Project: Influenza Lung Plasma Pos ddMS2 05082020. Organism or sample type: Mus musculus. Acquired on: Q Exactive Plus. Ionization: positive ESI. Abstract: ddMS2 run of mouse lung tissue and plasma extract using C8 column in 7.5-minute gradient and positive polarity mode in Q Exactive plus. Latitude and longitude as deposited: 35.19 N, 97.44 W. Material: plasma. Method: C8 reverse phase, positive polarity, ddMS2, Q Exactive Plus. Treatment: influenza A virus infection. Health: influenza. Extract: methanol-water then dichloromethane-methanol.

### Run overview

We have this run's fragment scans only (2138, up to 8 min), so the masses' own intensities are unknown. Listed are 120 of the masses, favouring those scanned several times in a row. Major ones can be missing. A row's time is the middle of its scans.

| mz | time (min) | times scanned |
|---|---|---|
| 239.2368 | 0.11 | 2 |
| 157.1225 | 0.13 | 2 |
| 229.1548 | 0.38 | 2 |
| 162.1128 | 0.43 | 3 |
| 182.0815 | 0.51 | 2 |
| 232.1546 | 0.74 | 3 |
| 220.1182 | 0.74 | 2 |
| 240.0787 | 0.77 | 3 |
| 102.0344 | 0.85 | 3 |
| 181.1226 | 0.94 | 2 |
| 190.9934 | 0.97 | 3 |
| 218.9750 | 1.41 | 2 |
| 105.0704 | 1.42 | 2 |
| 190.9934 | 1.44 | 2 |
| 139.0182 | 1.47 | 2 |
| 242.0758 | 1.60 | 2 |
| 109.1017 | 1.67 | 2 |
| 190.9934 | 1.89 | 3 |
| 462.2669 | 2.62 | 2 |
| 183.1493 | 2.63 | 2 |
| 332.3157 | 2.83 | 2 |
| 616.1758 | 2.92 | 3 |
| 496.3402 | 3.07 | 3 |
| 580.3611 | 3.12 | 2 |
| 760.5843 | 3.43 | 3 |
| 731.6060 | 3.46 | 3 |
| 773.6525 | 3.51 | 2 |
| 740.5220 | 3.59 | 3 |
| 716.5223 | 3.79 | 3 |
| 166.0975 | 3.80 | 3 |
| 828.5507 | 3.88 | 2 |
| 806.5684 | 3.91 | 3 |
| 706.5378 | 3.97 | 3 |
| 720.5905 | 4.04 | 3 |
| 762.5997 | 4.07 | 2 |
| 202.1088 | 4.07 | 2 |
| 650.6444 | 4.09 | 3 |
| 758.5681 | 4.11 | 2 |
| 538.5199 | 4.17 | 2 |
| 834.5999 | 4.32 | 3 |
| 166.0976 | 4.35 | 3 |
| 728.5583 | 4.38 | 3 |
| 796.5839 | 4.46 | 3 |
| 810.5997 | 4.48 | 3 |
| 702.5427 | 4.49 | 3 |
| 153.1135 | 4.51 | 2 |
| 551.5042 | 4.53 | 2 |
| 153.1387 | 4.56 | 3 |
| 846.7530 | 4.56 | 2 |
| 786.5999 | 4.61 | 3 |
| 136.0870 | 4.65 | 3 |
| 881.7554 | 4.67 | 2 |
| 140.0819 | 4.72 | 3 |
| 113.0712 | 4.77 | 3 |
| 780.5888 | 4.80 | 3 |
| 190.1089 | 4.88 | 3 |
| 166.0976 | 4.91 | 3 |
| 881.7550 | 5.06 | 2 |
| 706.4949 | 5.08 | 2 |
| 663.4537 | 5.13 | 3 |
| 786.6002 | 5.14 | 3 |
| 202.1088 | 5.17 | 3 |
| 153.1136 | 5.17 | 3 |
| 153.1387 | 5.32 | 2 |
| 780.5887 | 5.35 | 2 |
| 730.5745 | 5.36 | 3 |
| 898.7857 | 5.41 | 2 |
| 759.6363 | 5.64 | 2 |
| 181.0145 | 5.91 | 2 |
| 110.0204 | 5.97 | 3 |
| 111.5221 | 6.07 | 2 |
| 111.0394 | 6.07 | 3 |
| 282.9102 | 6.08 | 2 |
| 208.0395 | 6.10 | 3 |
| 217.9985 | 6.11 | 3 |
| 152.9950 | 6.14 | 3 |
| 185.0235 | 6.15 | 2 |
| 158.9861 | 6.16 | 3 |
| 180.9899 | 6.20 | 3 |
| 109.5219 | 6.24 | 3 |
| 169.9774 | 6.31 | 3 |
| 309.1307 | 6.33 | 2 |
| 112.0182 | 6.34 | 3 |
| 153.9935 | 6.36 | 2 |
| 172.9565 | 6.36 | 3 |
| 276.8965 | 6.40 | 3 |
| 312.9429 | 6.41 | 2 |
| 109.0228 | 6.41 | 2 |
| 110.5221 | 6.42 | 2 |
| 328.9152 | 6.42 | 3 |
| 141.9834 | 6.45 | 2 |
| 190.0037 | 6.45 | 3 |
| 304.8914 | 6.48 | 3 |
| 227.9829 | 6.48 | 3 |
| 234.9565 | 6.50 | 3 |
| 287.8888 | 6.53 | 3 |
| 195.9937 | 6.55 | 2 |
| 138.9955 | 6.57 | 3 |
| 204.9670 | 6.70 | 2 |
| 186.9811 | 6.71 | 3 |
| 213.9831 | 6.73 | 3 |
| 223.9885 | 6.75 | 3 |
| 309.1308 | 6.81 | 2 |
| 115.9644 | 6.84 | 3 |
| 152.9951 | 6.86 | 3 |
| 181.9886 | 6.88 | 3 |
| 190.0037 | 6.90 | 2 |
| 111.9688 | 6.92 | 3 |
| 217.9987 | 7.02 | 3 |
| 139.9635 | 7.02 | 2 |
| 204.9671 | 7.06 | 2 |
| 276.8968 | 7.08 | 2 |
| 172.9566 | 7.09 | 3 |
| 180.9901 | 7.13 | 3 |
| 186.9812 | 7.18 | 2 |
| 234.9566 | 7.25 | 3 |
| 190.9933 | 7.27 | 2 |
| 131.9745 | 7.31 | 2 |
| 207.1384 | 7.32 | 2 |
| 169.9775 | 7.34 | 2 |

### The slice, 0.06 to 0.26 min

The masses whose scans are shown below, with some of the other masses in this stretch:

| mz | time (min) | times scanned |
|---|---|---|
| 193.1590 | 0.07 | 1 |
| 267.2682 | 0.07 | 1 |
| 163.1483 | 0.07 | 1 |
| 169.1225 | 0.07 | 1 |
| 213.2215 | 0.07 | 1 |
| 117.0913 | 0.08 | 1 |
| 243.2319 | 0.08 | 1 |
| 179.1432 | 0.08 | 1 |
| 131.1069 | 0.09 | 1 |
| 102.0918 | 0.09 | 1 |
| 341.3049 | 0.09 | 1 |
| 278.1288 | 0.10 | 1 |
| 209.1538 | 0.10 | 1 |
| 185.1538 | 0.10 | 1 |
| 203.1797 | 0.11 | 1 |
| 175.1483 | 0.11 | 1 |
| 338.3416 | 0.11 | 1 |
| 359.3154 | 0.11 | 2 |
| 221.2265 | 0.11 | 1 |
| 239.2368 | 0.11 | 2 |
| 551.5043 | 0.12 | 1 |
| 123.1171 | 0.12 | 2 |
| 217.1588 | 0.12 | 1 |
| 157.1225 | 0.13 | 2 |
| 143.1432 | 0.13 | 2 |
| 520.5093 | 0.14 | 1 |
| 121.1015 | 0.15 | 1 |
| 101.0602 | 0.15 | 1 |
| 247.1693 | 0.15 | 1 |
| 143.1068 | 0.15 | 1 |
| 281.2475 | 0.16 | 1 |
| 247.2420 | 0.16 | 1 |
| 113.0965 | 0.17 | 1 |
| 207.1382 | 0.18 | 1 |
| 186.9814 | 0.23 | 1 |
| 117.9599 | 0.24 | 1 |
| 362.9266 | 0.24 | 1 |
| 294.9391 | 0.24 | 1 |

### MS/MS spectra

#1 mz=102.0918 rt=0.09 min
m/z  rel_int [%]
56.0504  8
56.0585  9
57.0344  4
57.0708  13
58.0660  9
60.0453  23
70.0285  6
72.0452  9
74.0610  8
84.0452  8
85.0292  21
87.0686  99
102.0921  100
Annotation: Ion formula C5H12NO+; adduct and structure open. (p = 1.00).
Peak formulas, by exact mass: 56.0504 = C3H6N+ (loss of C2H6O); 57.0344 = C3H5O+ (loss of C2H7N); 57.0708 = C4H9+ (loss of CH3NO); 58.0660 = C3H8N+ (loss of C2H4O); 60.0453 = C2H6NO+ (loss of C3H6); 72.0452 = C3H6NO+ (loss of C2H6); 74.0610 = C3H8NO+ (loss of C2H4); 102.0921 = C5H12NO+ (precursor)

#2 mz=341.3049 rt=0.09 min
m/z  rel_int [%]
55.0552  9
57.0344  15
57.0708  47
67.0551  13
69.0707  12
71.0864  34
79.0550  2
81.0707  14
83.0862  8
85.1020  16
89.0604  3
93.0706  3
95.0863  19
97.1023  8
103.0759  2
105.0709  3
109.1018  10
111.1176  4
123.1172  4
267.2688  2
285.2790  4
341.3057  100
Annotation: Lipid MG 18:0 (C21H42O4, [M+H-H2O]+); chains and positions are not fixed. (p = 0.92).
Peak formulas, by exact mass: 55.0552 = C4H7+; 57.0344 = C3H5O+; 57.0708 = C4H9+; 67.0551 = C5H7+; 69.0707 = C5H9+; 71.0864 = C5H11+; 79.0550 = C6H7+; 81.0707 = C6H9+; 83.0862 = C6H11+; 85.1020 = C6H13+; 93.0706 = C7H9+; 95.0863 = C7H11+; 97.1023 = C7H13+; 103.0759 = C5H11O2+; 105.0709 = C8H9+; 109.1018 = C8H13+; 111.1176 = C8H15+; 123.1172 = C9H15+; 267.2688 = C18H35O+ (loss of C3H6O2); 341.3057 = C21H41O3+ (precursor)

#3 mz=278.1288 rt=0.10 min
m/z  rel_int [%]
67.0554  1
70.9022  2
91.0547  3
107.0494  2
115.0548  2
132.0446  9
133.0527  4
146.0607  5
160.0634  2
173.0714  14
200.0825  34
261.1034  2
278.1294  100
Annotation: Formula C17H15N3O, ion [M+H]+. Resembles Coelenteramine (Nc1ncc(-c2ccc(O)cc2)nc1Cc1ccccc1) but not peak for peak; possibly an isomer. Class: Benzenoids > Phenols.
Peak formulas, by exact mass: 132.0446 = C8H6NO+; 146.0607 = C9H8NO+; 173.0714 = C10H9N2O+; 200.0825 = C11H10N3O+ (loss of C6H6); 261.1034 = C17H13N2O+ (loss of NH3); 278.1294 = C17H16N3O+ (precursor)

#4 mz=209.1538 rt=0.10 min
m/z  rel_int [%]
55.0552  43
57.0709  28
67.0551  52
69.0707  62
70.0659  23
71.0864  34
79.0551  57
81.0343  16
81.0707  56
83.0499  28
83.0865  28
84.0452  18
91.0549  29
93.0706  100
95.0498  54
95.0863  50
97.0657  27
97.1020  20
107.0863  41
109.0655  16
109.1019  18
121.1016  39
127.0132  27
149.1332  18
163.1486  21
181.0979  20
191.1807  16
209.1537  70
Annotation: Formula only (level 4): ion C13H21O2+; adduct uncertain.
Peak formulas, by exact mass: 55.0552 = C4H7+; 57.0709 = C4H9+; 67.0551 = C5H7+; 69.0707 = C5H9+; 71.0864 = C5H11+; 79.0551 = C6H7+; 81.0343 = C5H5O+; 81.0707 = C6H9+; 83.0499 = C5H7O+; 83.0865 = C6H11+; 91.0549 = C7H7+; 93.0706 = C7H9+; 95.0498 = C6H7O+; 95.0863 = C7H11+; 97.0657 = C6H9O+; 97.1020 = C7H13+; 107.0863 = C8H11+; 109.0655 = C7H9O+; 109.1019 = C8H13+; 121.1016 = C9H13+ (loss of C4H8O2); 149.1332 = C11H17+ (loss of C2H4O2); 163.1486 = C12H19+ (loss of CH2O2); 209.1537 = C13H21O2+ (precursor)

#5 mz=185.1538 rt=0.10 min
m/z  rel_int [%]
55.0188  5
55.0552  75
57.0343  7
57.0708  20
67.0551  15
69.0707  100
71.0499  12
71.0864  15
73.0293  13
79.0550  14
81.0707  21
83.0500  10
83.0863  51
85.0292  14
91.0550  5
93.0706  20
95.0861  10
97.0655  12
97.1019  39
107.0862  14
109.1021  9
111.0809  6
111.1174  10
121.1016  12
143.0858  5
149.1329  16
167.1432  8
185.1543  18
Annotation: C11H21O2+; most likely C11H20O2 as [M+H]+. No structure assigned. (p = 0.78).
Peak formulas, by exact mass: 55.0188 = C3H3O+; 55.0552 = C4H7+; 57.0343 = C3H5O+; 57.0708 = C4H9+; 67.0551 = C5H7+; 69.0707 = C5H9+; 71.0499 = C4H7O+; 71.0864 = C5H11+; 73.0293 = C3H5O2+; 79.0550 = C6H7+; 81.0707 = C6H9+; 83.0500 = C5H7O+; 83.0863 = C6H11+; 85.0292 = C4H5O2+; 91.0550 = C7H7+; 93.0706 = C7H9+; 95.0861 = C7H11+ (loss of C4H10O2); 97.0655 = C6H9O+ (loss of C5H12O); 97.1019 = C7H13+ (loss of C4H8O2); 107.0862 = C8H11+; 109.1021 = C8H13+ (loss of C3H8O2); 111.0809 = C7H11O+ (loss of C4H10O); 111.1174 = C8H15+ (loss of C3H6O2); 121.1016 = C9H13+; 149.1329 = C11H17+ (loss of 2 H2O); 167.1432 = C11H19O+ (loss of H2O); 185.1543 = C11H21O2+ (precursor)

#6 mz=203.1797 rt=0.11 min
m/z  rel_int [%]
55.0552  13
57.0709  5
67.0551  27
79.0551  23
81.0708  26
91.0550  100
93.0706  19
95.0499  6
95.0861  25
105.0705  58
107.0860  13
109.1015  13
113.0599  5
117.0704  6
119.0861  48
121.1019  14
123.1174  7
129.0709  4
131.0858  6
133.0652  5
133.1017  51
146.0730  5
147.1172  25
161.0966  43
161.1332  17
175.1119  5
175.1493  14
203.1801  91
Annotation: Ion formula C15H23+; adduct and structure open. (p = 1.00).
Peak formulas, by exact mass: 55.0552 = C4H7+; 57.0709 = C4H9+; 67.0551 = C5H7+; 79.0551 = C6H7+; 81.0708 = C6H9+; 91.0550 = C7H7+; 93.0706 = C7H9+; 95.0861 = C7H11+; 105.0705 = C8H9+ (loss of C7H14); 107.0860 = C8H11+ (loss of C7H12); 109.1015 = C8H13+ (loss of C7H10); 117.0704 = C9H9+ (loss of C6H14); 119.0861 = C9H11+ (loss of C6H12); 121.1019 = C9H13+ (loss of C6H10); 123.1174 = C9H15+ (loss of C6H8); 131.0858 = C10H11+ (loss of C5H12); 133.1017 = C10H13+ (loss of C5H10); 147.1172 = C11H15+ (loss of C4H8); 161.1332 = C12H17+ (loss of C3H6); 175.1493 = C13H19+ (loss of C2H4); 203.1801 = C15H23+ (precursor)

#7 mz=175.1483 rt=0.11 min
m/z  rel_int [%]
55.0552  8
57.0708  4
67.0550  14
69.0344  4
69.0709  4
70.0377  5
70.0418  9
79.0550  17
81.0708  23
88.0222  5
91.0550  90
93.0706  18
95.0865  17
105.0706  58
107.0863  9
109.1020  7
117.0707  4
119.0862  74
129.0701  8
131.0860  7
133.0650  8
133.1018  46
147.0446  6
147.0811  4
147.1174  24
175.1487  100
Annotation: Ion formula C13H19+; adduct and structure open. (p = 1.00).
Peak formulas, by exact mass: 55.0552 = C4H7+; 57.0708 = C4H9+; 67.0550 = C5H7+; 69.0709 = C5H9+; 79.0550 = C6H7+ (loss of C7H12); 81.0708 = C6H9+ (loss of C7H10); 91.0550 = C7H7+ (loss of C6H12); 93.0706 = C7H9+ (loss of C6H10); 95.0865 = C7H11+ (loss of C6H8); 105.0706 = C8H9+ (loss of C5H10); 107.0863 = C8H11+ (loss of C5H8); 109.1020 = C8H13+ (loss of C5H6); 117.0707 = C9H9+ (loss of C4H10); 119.0862 = C9H11+ (loss of C4H8); 131.0860 = C10H11+ (loss of C3H8); 133.1018 = C10H13+ (loss of C3H6); 147.1174 = C11H15+ (loss of C2H4); 175.1487 = C13H19+ (precursor)

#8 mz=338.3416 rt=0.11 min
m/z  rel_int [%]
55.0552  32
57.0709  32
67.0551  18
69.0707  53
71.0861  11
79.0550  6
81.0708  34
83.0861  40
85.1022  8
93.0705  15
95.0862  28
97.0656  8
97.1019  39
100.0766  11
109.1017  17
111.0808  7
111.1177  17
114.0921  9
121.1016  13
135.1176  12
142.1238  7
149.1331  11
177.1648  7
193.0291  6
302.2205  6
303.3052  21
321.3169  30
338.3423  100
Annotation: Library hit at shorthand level: FA 22:1 amide | C22H43NO | [M+H]+. Belongs to fatty acid amide.
Peak formulas, by exact mass: 55.0552 = C4H7+; 57.0709 = C4H9+; 67.0551 = C5H7+; 69.0707 = C5H9+; 71.0861 = C5H11+; 79.0550 = C6H7+; 81.0708 = C6H9+; 83.0861 = C6H11+; 85.1022 = C6H13+; 93.0705 = C7H9+; 95.0862 = C7H11+; 97.0656 = C6H9O+; 97.1019 = C7H13+; 100.0766 = C5H10NO+; 109.1017 = C8H13+; 111.0808 = C7H11O+; 111.1177 = C8H15+; 114.0921 = C6H12NO+; 121.1016 = C9H13+; 135.1176 = C10H15+; 142.1238 = C8H16NO+; 149.1331 = C11H17+; 177.1648 = C13H21+; 303.3052 = C22H39+ (loss of H2O + NH3); 321.3169 = C22H41O+ (loss of NH3); 338.3423 = C22H44NO+ (precursor)

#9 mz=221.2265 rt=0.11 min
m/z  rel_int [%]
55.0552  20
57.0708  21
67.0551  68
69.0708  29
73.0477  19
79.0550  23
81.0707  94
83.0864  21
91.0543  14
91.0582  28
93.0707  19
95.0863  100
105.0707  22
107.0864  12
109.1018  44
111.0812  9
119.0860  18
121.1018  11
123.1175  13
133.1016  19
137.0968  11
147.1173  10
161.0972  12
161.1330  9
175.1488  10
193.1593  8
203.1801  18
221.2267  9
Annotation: Ion formula C16H29+; adduct and structure open. (p = 1.00).
Peak formulas, by exact mass: 55.0552 = C4H7+; 57.0708 = C4H9+; 67.0551 = C5H7+; 69.0708 = C5H9+; 79.0550 = C6H7+; 81.0707 = C6H9+; 83.0864 = C6H11+; 93.0707 = C7H9+; 95.0863 = C7H11+; 107.0864 = C8H11+; 109.1018 = C8H13+; 121.1018 = C9H13+; 123.1175 = C9H15+ (loss of C7H14); 221.2267 = C16H29+ (precursor)

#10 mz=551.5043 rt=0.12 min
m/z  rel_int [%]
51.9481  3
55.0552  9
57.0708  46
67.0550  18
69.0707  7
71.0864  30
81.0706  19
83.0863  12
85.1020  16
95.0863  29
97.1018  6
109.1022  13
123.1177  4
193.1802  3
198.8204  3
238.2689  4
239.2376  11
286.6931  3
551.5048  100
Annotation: Ion formula C35H67O4+; adduct and structure open. (p = 1.00). Likely class: Glycerolipids.
Peak formulas, by exact mass: 55.0552 = C4H7+; 57.0708 = C4H9+; 67.0550 = C5H7+; 69.0707 = C5H9+; 71.0864 = C5H11+; 81.0706 = C6H9+; 83.0863 = C6H11+; 85.1020 = C6H13+; 95.0863 = C7H11+; 97.1018 = C7H13+; 109.1022 = C8H13+; 123.1177 = C9H15+; 239.2376 = C16H31O+; 551.5048 = C35H67O4+ (precursor)

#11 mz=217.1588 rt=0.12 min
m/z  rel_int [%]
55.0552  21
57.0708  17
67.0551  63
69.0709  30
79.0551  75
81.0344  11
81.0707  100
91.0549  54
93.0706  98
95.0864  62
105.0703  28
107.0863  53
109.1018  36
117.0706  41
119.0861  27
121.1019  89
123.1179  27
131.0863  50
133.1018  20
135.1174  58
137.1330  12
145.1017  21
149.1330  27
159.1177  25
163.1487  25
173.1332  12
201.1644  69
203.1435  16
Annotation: Ion formula C15H21O+; adduct and structure open. (p = 0.98).
Peak formulas, by exact mass: 55.0552 = C4H7+; 57.0708 = C4H9+; 67.0551 = C5H7+; 69.0709 = C5H9+; 79.0551 = C6H7+; 81.0344 = C5H5O+; 81.0707 = C6H9+; 91.0549 = C7H7+; 93.0706 = C7H9+; 95.0864 = C7H11+; 105.0703 = C8H9+; 107.0863 = C8H11+; 109.1018 = C8H13+; 117.0706 = C9H9+; 119.0861 = C9H11+ (loss of C6H10O); 121.1019 = C9H13+ (loss of C6H8O); 123.1179 = C9H15+ (loss of C6H6O); 131.0863 = C10H11+ (loss of C5H10O); 133.1018 = C10H13+ (loss of C5H8O); 135.1174 = C10H15+ (loss of C5H6O); 137.1330 = C10H17+ (loss of C5H4O); 145.1017 = C11H13+ (loss of C4H8O); 149.1330 = C11H17+ (loss of C4H4O); 159.1177 = C12H15+ (loss of C3H6O); 163.1487 = C12H19+ (loss of C3H2O); 173.1332 = C13H17+ (loss of C2H4O); 203.1435 = C14H19O+ (loss of CH2)

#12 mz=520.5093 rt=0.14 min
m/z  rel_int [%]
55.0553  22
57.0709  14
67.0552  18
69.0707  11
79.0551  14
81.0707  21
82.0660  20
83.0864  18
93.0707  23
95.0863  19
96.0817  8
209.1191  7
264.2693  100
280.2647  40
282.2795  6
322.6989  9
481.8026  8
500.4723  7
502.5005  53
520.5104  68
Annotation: Fragments are those of a ceramide. Mass fits Cer 18:1;O2/16:0, C34H67NO3, as [M+H-H2O]+.
Peak formulas, by exact mass: 55.0553 = C4H7+; 57.0709 = C4H9+; 67.0552 = C5H7+; 69.0707 = C5H9+; 79.0551 = C6H7+; 81.0707 = C6H9+; 82.0660 = C5H8N+; 83.0864 = C6H11+; 93.0707 = C7H9+; 95.0863 = C7H11+; 96.0817 = C6H10N+; 264.2693 = C18H34N+; 280.2647 = C18H34NO+; 502.5005 = C34H64NO+ (loss of H2O); 520.5104 = C34H66NO2+ (precursor)

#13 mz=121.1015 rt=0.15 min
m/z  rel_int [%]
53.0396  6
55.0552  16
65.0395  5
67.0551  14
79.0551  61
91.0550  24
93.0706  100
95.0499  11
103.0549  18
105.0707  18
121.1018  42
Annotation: Ion formula C9H13+; adduct and structure open. (p = 1.00).
Peak formulas, by exact mass: 53.0396 = C4H5+ (loss of C5H8); 55.0552 = C4H7+ (loss of C5H6); 65.0395 = C5H5+ (loss of C4H8); 67.0551 = C5H7+ (loss of C4H6); 79.0551 = C6H7+ (loss of C3H6); 91.0550 = C7H7+ (loss of C2H6); 93.0706 = C7H9+ (loss of C2H4); 105.0707 = C8H9+ (loss of CH4); 121.1018 = C9H13+ (precursor)

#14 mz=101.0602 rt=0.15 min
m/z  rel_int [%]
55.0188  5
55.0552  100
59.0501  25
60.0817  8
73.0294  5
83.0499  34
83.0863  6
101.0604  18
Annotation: C5H9O2+; most likely C5H8O2 as [M+H]+. No structure assigned. (p = 0.94).
Peak formulas, by exact mass: 55.0188 = C3H3O+ (loss of C2H6O); 55.0552 = C4H7+ (loss of CH2O2); 59.0501 = C3H7O+ (loss of C2H2O); 73.0294 = C3H5O2+ (loss of C2H4); 83.0499 = C5H7O+ (loss of H2O); 101.0604 = C5H9O2+ (precursor)
Chance of each structure for C5H8O2 [M+H]+: Acetylacetone, CC(=O)CC(C)=O: 0.35; 4-Oxopentanal, CC(=O)CCC=O: 0.10; Glutaraldehyde, O=CCCCC=O: 0.09; other: 0.46

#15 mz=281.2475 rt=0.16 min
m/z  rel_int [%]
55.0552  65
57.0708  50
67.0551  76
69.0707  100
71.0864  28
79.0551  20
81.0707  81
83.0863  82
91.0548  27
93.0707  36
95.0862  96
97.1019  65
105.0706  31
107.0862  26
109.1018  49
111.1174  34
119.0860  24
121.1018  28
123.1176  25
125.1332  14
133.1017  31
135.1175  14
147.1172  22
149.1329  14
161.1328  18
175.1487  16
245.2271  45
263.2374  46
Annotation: Ion formula C18H33O2+; adduct and structure open. (p = 1.00). Likely class: Fatty Acyls.
Peak formulas, by exact mass: 55.0552 = C4H7+; 57.0708 = C4H9+; 67.0551 = C5H7+; 69.0707 = C5H9+; 71.0864 = C5H11+; 79.0551 = C6H7+; 81.0707 = C6H9+; 83.0863 = C6H11+; 91.0548 = C7H7+; 93.0707 = C7H9+; 95.0862 = C7H11+; 97.1019 = C7H13+; 105.0706 = C8H9+; 107.0862 = C8H11+; 109.1018 = C8H13+; 111.1174 = C8H15+; 119.0860 = C9H11+; 121.1018 = C9H13+; 123.1176 = C9H15+; 125.1332 = C9H17+; 133.1017 = C10H13+; 135.1175 = C10H15+; 147.1172 = C11H15+; 149.1329 = C11H17+; 245.2271 = C18H29+ (loss of 2 H2O); 263.2374 = C18H31O+ (loss of H2O)

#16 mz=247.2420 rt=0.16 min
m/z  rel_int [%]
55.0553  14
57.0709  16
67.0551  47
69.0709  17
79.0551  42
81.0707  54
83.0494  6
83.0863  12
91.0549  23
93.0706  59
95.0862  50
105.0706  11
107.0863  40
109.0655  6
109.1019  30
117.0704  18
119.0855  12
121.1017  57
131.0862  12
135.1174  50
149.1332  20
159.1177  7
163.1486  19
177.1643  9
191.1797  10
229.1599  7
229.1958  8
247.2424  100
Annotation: Ion formula C18H31+; adduct and structure open. (p = 1.00).
Peak formulas, by exact mass: 55.0553 = C4H7+; 57.0709 = C4H9+; 67.0551 = C5H7+; 69.0709 = C5H9+; 79.0551 = C6H7+; 81.0707 = C6H9+; 83.0863 = C6H11+; 91.0549 = C7H7+; 93.0706 = C7H9+; 95.0862 = C7H11+; 105.0706 = C8H9+; 107.0863 = C8H11+; 109.1019 = C8H13+; 119.0855 = C9H11+; 121.1017 = C9H13+; 135.1174 = C10H15+; 149.1332 = C11H17+ (loss of C7H14); 163.1486 = C12H19+ (loss of C6H12); 177.1643 = C13H21+ (loss of C5H10); 191.1797 = C14H23+ (loss of C4H8); 247.2424 = C18H31+ (precursor)

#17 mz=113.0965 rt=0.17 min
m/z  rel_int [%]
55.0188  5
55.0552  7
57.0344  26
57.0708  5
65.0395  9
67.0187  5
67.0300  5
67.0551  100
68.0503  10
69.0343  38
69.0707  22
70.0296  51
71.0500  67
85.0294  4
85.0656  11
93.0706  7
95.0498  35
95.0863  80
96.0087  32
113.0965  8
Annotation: C7H13O+; most likely C7H12O as [M+H]+. No structure assigned. (p = 0.87). Likely class: Organooxygen compounds.
Peak formulas, by exact mass: 55.0188 = C3H3O+ (loss of C4H10); 55.0552 = C4H7+ (loss of C3H6O); 57.0344 = C3H5O+ (loss of C4H8); 57.0708 = C4H9+ (loss of C3H4O); 65.0395 = C5H5+; 67.0551 = C5H7+ (loss of C2H6O); 69.0343 = C4H5O+ (loss of C3H8); 69.0707 = C5H9+ (loss of C2H4O); 71.0500 = C4H7O+ (loss of C3H6); 85.0656 = C5H9O+ (loss of C2H4); 95.0863 = C7H11+ (loss of H2O); 113.0965 = C7H13O+ (precursor)
Chance of each structure for C7H12O [M+H]+: 4-Heptenal, CCC=CCCC=O: 0.26; 2-methylcyclohexanone, CC1CCCCC1=O: 0.07; 1-Hepten-3-one, C=CC(=O)CCCC: 0.05; 1,6-Heptadien-4-ol, C=CCC(O)CC=C: 0.03; other: 0.59

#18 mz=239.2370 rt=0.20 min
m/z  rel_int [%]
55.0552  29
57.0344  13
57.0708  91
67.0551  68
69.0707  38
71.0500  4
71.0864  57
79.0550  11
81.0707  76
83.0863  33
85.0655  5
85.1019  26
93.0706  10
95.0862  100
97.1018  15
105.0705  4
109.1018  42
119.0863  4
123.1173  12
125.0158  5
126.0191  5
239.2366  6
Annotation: Ion formula C16H31O+; adduct and structure open. (p = 1.00). Likely class: Fatty Acyls.
Peak formulas, by exact mass: 55.0552 = C4H7+; 57.0344 = C3H5O+; 57.0708 = C4H9+; 67.0551 = C5H7+; 69.0707 = C5H9+; 71.0500 = C4H7O+; 71.0864 = C5H11+; 79.0550 = C6H7+; 81.0707 = C6H9+; 83.0863 = C6H11+; 85.0655 = C5H9O+; 85.1019 = C6H13+; 93.0706 = C7H9+; 95.0862 = C7H11+; 97.1018 = C7H13+; 109.1018 = C8H13+; 123.1173 = C9H15+; 239.2366 = C16H31O+ (precursor)

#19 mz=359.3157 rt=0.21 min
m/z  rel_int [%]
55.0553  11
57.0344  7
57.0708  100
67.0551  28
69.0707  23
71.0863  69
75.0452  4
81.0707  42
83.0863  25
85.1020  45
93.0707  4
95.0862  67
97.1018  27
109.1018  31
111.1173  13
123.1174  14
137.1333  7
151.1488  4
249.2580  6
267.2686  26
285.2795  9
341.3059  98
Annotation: Comes out with scan 2, and the two masses fit one molecule, C21H42O4, as [M+H-H2O]+ there and [M+H]+ here. [M+H]+ of MG 18:0, C21H42O4; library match, given at the level the spectrum supports. (monoacylglycerol).
Peak formulas, by exact mass: 55.0553 = C4H7+; 57.0344 = C3H5O+; 57.0708 = C4H9+; 67.0551 = C5H7+; 69.0707 = C5H9+; 71.0863 = C5H11+; 75.0452 = C3H7O2+; 81.0707 = C6H9+; 83.0863 = C6H11+; 85.1020 = C6H13+; 95.0862 = C7H11+; 97.1018 = C7H13+; 109.1018 = C8H13+; 111.1173 = C8H15+; 123.1174 = C9H15+; 137.1333 = C10H17+; 151.1488 = C11H19+; 285.2795 = C18H37O2+ (loss of C3H6O2); 341.3059 = C21H41O3+ (loss of H2O)

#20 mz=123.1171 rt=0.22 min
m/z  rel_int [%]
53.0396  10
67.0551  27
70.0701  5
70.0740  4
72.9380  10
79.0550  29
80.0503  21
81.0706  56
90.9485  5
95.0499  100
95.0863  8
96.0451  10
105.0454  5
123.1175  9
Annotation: Ion formula C9H15+; adduct and structure open.

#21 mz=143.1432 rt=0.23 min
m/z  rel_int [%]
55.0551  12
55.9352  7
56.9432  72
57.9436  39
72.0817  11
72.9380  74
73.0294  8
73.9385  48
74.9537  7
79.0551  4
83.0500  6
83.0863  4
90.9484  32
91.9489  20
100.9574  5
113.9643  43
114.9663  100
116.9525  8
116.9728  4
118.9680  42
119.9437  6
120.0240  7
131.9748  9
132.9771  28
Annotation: Likely inorganic or metal-containing ion. (p = 0.80)

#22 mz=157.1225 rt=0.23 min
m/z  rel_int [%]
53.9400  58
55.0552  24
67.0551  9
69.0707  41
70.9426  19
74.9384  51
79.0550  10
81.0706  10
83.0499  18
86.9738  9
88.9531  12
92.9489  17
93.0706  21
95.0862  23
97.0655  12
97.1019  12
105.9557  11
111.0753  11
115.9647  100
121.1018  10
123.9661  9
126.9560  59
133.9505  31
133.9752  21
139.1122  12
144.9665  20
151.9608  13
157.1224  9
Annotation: Ion formula probably C9H17O2+. Some main peaks are unassigned, so the spectrum may be mixed.

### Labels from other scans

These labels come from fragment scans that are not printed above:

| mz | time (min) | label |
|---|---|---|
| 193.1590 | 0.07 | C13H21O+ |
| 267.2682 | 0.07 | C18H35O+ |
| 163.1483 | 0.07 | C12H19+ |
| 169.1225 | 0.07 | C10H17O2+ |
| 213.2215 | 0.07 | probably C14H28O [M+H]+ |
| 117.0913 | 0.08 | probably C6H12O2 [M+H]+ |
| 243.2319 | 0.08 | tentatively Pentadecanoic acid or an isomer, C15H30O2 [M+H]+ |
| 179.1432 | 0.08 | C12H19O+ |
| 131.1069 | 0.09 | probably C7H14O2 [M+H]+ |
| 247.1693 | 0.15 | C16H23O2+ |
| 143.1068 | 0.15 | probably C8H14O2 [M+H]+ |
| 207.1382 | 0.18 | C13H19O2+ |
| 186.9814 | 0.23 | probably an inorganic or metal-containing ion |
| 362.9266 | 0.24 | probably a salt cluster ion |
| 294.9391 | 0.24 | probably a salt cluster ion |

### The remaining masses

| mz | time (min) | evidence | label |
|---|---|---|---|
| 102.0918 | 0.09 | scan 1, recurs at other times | C5H12NO+ (perhaps background, or a peak's tail) |
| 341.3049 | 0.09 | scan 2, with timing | probably [M+H-H2O]+ of the molecule that gives 359.3154 (putatively MG 18:0) |
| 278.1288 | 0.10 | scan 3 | tentatively Coelenteramine or an isomer, C17H15N3O [M+H]+ |
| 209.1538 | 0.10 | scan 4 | C13H21O2+ |
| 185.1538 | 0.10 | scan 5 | probably C11H20O2 [M+H]+ |
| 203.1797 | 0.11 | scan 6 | C15H23+ |
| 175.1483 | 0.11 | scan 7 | C13H19+ |
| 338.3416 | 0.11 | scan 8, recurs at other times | putatively FA 22:1 amide, C22H43NO [M+H]+, usually a lab contaminant (perhaps background, or a peak's tail) |
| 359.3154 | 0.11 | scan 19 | putatively MG 18:0, C21H42O4 [M+H]+ |
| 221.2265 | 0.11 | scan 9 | C16H29+ |
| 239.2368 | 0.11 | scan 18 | C16H31O+ |
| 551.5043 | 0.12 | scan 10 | C35H67O4+ |
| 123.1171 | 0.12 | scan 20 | probably C9H15+ |
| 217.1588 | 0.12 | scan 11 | C15H21O+ |
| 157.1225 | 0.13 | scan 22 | tentatively C9H17O2+ (the spectrum may be mixed) |
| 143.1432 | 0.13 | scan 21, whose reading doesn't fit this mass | no label |
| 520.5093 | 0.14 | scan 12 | Cer 18:1;O2/16:0, C34H67NO3 [M+H-H2O]+ |
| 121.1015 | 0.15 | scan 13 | C9H13+ |
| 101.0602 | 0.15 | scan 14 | probably C5H8O2 [M+H]+ |
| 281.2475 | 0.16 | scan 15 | C18H33O2+ |
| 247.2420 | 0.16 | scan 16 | C18H31+ |
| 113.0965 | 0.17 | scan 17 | probably C7H12O [M+H]+ |
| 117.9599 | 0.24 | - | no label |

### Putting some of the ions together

- At 0.11 min, 2 masses probably come from one molecule, putatively MG 18:0 (C21H42O4): 359.3154 [M+H]+ and 341.3049 [M+H-H2O]+.